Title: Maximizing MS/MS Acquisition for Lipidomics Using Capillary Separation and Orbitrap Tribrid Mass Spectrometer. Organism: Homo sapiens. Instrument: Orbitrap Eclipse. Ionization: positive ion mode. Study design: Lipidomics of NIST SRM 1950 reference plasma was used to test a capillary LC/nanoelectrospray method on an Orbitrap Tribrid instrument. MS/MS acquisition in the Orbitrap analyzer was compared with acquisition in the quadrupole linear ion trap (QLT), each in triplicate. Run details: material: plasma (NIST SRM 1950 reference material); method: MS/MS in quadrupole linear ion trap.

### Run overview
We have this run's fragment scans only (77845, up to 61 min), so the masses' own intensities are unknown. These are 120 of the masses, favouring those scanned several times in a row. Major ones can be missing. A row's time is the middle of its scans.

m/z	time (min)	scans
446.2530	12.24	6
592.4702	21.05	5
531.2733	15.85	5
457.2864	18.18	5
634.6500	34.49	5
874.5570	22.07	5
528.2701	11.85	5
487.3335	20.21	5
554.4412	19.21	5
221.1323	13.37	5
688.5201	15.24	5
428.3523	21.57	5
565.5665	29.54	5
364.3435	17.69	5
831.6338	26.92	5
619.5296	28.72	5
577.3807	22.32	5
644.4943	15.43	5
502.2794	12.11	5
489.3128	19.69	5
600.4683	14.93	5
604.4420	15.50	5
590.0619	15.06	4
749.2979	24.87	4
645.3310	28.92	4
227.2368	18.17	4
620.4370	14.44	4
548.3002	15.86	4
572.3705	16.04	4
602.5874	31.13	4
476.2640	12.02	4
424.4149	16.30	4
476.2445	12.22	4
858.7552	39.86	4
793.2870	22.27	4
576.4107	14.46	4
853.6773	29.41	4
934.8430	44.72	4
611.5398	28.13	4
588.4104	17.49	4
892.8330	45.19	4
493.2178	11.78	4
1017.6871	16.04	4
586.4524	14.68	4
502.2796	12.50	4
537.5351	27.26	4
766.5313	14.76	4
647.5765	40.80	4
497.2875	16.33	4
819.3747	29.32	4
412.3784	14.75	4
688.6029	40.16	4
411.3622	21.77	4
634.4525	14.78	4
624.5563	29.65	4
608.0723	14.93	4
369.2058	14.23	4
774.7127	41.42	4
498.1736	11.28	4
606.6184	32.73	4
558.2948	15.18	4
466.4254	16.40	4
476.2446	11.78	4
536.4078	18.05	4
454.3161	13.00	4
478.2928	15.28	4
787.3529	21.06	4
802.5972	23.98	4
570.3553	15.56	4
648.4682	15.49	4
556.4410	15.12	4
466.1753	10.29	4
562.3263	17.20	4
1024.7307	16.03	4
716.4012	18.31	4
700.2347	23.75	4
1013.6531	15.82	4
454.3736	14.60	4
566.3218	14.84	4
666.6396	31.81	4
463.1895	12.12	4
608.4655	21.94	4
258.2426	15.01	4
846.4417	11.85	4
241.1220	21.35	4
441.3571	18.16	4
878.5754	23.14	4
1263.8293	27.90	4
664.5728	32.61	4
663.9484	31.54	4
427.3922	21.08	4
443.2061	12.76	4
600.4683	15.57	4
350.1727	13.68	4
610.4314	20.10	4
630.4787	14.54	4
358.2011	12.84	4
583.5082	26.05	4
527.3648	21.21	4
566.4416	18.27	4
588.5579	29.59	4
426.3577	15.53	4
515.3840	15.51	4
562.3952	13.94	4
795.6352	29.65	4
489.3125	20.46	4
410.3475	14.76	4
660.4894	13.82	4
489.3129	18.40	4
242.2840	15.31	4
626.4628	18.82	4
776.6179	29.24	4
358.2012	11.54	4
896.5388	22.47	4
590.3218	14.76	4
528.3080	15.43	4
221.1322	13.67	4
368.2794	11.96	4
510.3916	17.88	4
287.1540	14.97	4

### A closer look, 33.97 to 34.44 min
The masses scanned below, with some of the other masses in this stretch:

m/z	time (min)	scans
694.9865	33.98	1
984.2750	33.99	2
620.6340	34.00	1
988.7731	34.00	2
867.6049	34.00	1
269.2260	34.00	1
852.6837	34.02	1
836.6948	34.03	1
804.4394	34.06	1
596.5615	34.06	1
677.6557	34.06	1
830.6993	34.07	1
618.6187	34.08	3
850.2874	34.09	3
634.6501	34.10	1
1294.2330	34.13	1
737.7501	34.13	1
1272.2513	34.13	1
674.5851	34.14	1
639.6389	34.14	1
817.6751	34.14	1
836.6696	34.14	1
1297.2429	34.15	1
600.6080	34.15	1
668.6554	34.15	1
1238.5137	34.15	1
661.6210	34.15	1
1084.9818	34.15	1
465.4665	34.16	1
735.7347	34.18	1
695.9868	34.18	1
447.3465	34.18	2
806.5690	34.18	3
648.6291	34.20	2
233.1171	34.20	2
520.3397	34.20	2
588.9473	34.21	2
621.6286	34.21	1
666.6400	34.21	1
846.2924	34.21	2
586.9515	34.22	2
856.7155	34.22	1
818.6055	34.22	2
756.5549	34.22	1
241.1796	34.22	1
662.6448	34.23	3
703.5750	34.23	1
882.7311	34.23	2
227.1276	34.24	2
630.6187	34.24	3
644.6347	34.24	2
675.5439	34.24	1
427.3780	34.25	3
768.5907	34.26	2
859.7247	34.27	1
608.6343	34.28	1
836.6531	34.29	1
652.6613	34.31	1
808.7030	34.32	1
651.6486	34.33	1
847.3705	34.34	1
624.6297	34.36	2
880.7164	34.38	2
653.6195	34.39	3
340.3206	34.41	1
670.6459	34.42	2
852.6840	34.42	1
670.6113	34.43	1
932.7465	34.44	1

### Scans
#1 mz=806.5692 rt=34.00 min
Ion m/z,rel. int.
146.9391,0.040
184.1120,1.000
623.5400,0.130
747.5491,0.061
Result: Likely formula C46H80NO8P ([M+H]+, ion C46H81NO8P+). (p = 0.86)

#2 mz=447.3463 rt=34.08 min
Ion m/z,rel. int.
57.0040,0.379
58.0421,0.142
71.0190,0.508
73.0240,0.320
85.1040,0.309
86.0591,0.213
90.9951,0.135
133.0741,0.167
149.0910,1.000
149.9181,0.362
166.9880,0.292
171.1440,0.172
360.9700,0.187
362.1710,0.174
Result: Ion formula probably C28H47O4+. Much of the strong signal is not assigned to this ion.

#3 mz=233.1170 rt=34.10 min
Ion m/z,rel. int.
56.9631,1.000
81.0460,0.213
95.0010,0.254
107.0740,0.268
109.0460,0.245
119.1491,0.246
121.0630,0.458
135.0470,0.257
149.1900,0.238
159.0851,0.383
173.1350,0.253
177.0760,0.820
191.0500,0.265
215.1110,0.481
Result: Not annotated.

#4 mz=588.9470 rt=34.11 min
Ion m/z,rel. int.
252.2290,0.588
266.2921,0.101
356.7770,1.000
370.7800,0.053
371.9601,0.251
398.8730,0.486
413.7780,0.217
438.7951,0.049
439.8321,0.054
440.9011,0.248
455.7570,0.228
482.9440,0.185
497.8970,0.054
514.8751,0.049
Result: Likely inorganic or metal-containing ion. (p = 0.65)

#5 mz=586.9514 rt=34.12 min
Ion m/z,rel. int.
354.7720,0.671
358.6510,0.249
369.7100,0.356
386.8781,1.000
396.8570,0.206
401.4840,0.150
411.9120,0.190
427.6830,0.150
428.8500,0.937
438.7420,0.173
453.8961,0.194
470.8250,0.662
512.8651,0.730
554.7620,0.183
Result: Likely inorganic or metal-containing ion. (p = 0.65)

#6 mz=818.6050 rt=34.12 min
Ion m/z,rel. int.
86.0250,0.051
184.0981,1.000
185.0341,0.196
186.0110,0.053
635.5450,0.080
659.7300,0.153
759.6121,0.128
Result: Ion formula probably C48H85NO7P+. This scan alone may not settle the call.

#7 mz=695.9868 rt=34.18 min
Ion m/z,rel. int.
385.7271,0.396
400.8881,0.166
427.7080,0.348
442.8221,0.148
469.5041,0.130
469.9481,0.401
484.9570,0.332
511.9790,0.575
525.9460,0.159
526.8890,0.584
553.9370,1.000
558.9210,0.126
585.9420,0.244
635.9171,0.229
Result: Likely inorganic or metal-containing ion. (p = 0.65)

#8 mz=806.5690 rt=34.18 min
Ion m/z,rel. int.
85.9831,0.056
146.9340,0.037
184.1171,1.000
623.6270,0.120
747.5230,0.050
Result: Ion formula probably C46H81NO8P+. This scan alone may not settle the call. Much of the strong signal is not assigned to this ion.

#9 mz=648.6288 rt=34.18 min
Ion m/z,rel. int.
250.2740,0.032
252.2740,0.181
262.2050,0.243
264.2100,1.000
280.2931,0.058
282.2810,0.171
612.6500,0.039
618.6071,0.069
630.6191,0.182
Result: Ion formula probably C42H82NO3+.

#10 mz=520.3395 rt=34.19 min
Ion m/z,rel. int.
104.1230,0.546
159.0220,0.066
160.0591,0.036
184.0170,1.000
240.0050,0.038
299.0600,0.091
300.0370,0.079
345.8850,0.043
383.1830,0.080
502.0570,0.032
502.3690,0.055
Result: Ion formula C26H51NO7P+; adduct and structure open. This scan alone may not settle the call.

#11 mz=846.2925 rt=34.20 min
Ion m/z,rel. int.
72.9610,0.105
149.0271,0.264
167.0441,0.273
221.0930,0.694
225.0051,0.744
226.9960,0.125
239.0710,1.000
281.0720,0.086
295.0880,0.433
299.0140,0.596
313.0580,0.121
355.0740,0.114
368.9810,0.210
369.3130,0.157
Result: Likely siloxane background ion. This scan alone may not settle the call. (p = 0.93)

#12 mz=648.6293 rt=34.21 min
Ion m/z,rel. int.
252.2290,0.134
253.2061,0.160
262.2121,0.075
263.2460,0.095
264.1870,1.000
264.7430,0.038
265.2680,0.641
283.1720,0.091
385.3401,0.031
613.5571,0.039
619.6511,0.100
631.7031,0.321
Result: Ion formula probably C42H82NO3+. Much of the strong signal is not assigned to this ion.

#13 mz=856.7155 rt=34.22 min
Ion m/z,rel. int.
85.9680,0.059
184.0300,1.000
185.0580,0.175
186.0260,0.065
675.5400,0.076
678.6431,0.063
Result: Likely formula C50H98NO7P ([M+H]+, ion C50H99NO7P+). This scan alone may not settle the call. (p = 0.78)

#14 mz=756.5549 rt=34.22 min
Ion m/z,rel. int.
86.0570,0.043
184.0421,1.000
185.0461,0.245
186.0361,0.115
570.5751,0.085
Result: Ion formula probably C42H79NO8P+. This scan alone may not settle the call.

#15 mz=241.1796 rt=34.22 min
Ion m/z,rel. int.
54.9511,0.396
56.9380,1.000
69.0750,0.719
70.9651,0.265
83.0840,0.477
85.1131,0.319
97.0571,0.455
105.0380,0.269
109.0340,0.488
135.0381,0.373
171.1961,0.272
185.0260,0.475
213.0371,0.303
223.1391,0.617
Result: Unassigned.

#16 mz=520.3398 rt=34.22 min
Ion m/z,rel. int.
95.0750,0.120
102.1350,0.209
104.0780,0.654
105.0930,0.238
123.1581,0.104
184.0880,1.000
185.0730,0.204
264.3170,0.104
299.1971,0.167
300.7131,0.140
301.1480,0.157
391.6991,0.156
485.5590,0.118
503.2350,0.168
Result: Ion formula probably C26H51NO7P+. Much of the strong signal is not assigned to this ion.

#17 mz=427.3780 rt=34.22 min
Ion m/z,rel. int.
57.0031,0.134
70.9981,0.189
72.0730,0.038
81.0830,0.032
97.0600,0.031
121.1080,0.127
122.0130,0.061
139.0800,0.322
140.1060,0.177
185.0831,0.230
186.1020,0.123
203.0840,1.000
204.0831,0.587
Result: Ion formula C26H51O4+; adduct and structure open. This scan alone may not settle the call. Much of the strong signal is not assigned to this ion.

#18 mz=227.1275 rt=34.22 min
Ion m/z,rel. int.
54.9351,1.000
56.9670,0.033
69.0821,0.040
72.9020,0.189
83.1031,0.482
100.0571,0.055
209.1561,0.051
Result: Ion formula C12H19O4+; adduct and structure open. This scan alone may not settle the call. Much of the strong signal is not assigned to this ion.

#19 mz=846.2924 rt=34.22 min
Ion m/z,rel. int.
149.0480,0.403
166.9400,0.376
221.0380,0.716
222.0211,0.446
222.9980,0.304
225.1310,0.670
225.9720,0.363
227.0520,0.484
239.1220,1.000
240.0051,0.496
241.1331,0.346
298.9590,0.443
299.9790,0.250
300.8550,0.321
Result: Likely siloxane background ion. This scan alone may not settle the call. (p = 0.93)

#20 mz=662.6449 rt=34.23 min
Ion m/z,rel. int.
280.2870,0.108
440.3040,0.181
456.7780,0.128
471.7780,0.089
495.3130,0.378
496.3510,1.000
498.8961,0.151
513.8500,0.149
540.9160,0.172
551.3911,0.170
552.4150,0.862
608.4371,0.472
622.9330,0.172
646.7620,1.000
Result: Ion formula C43H84NO3+; adduct and structure open. This scan alone may not settle the call. Much of the strong signal is not assigned to this ion.

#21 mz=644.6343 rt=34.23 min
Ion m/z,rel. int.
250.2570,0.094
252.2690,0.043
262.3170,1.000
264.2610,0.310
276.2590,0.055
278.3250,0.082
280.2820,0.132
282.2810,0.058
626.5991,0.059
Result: Ion formula probably C43H82NO2+. This scan alone may not settle the call. Much of the strong signal is not assigned to this ion.

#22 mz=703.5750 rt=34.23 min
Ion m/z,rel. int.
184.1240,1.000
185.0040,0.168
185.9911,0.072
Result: A weak lead: SM 34:1;O2, C39H79N2O6P, [M+H]+. (p = 0.65)

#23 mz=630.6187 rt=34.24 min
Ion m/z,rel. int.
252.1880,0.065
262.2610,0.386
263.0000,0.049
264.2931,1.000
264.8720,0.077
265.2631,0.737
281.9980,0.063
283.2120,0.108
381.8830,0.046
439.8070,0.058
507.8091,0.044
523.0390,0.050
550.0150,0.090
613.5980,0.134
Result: Ion formula probably C42H80NO2+. This scan alone may not settle the call. Much of the strong signal is not assigned to this ion.

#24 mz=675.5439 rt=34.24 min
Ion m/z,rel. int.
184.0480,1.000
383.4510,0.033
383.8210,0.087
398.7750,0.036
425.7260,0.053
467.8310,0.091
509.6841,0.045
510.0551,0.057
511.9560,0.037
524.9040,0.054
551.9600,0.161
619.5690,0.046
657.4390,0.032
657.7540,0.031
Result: Ion formula probably C37H76N2O6P+.

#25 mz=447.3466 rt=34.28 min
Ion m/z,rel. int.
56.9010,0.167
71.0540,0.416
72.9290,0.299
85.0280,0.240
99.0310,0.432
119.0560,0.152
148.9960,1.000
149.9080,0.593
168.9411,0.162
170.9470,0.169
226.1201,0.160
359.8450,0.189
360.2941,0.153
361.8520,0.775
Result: Ion formula probably C28H47O4+. Much of the strong signal is not assigned to this ion.

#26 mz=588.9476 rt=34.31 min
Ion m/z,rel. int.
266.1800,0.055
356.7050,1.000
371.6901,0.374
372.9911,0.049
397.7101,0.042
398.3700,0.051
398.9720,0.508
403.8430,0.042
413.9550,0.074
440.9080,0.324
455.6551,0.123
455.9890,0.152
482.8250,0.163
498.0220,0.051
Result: Likely inorganic or metal-containing ion. (p = 0.65)

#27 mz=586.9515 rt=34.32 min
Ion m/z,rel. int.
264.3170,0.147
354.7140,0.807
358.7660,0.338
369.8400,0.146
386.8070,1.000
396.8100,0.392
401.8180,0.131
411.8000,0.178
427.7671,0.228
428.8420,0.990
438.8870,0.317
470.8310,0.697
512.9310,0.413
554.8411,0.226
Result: Likely inorganic or metal-containing ion. (p = 0.65)

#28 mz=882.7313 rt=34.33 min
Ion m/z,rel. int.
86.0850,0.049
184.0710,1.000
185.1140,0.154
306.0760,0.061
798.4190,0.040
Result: Ion formula probably C52H101NO7P+.

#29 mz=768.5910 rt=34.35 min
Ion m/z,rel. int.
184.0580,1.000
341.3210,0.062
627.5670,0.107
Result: Ion formula probably C44H83NO7P+.

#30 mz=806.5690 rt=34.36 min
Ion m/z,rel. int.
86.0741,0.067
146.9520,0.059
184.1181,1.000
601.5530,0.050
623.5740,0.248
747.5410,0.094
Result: Ion formula probably C46H81NO8P+. Much of the strong signal is not assigned to this ion.

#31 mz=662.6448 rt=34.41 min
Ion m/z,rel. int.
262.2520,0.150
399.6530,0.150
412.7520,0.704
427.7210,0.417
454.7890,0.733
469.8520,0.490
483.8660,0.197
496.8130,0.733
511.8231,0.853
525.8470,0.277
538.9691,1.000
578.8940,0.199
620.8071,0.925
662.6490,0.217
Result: Likely inorganic or metal-containing ion. (p = 0.65)

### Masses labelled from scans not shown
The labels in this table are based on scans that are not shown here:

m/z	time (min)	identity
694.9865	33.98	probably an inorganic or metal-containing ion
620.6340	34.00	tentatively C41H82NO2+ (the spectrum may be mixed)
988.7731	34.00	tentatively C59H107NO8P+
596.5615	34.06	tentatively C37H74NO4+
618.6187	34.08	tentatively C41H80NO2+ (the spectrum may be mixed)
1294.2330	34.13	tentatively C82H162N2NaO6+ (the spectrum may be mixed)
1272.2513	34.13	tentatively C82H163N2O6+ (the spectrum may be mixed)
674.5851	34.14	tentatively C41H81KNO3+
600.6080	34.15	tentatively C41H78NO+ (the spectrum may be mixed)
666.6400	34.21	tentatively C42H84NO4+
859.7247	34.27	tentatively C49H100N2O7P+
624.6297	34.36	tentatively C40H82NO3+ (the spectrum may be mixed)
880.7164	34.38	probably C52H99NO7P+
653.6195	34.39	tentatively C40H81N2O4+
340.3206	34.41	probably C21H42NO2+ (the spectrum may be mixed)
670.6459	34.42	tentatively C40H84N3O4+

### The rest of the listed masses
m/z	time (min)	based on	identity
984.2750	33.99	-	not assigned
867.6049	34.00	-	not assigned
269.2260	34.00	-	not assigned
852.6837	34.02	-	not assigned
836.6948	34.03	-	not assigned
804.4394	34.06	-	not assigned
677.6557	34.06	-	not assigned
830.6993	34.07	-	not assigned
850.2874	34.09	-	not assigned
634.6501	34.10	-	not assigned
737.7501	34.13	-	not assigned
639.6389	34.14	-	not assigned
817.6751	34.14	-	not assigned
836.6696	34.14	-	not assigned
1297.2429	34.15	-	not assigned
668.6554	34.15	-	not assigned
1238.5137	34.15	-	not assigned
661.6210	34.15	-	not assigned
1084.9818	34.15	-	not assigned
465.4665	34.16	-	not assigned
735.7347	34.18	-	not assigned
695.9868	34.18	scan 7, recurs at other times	probably an inorganic or metal-containing ion (perhaps background, or a peak's tail)
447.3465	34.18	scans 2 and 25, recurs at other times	tentatively C28H47O4+ (the spectrum may be mixed) (perhaps background, or a peak's tail)
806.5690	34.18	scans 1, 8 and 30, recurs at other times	probably C46H80NO8P [M+H]+ (perhaps background, or a peak's tail)
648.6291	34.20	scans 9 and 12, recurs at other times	tentatively C42H82NO3+ (perhaps background, or a peak's tail)
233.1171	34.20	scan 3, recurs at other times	not assigned (perhaps background, or a peak's tail)
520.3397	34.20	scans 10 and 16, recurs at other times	probably C26H51NO7P+ (perhaps background, or a peak's tail)
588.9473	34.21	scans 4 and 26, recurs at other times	probably an inorganic or metal-containing ion (perhaps background, or a peak's tail)
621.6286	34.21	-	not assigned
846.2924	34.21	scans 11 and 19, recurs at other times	probably a siloxane background ion (perhaps background, or a peak's tail)
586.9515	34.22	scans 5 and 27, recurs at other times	probably an inorganic or metal-containing ion (perhaps background, or a peak's tail)
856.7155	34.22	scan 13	probably C50H98NO7P [M+H]+
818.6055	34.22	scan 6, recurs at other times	tentatively C48H85NO7P+ (perhaps background, or a peak's tail)
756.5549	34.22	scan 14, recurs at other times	tentatively C42H79NO8P+ (perhaps background, or a peak's tail)
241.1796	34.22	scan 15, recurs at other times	not assigned (perhaps background, or a peak's tail)
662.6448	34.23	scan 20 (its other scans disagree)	probably C43H84NO3+ (the spectrum may be mixed)
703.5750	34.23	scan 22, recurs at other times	tentatively SM 34:1;O2, C39H79N2O6P [M+H]+ (perhaps background, or a peak's tail)
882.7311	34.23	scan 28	tentatively C52H101NO7P+
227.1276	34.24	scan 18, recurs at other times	probably C12H19O4+ (the spectrum may be mixed) (perhaps background, or a peak's tail)
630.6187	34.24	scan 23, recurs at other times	tentatively C42H80NO2+ (the spectrum may be mixed) (perhaps background, or a peak's tail)
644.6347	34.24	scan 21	tentatively C43H82NO2+ (the spectrum may be mixed)
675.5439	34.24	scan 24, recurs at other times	tentatively C37H76N2O6P+ (perhaps background, or a peak's tail)
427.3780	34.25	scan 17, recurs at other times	probably C26H51O4+ (the spectrum may be mixed) (perhaps background, or a peak's tail)
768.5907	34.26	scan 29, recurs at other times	tentatively C44H83NO7P+ (perhaps background, or a peak's tail)
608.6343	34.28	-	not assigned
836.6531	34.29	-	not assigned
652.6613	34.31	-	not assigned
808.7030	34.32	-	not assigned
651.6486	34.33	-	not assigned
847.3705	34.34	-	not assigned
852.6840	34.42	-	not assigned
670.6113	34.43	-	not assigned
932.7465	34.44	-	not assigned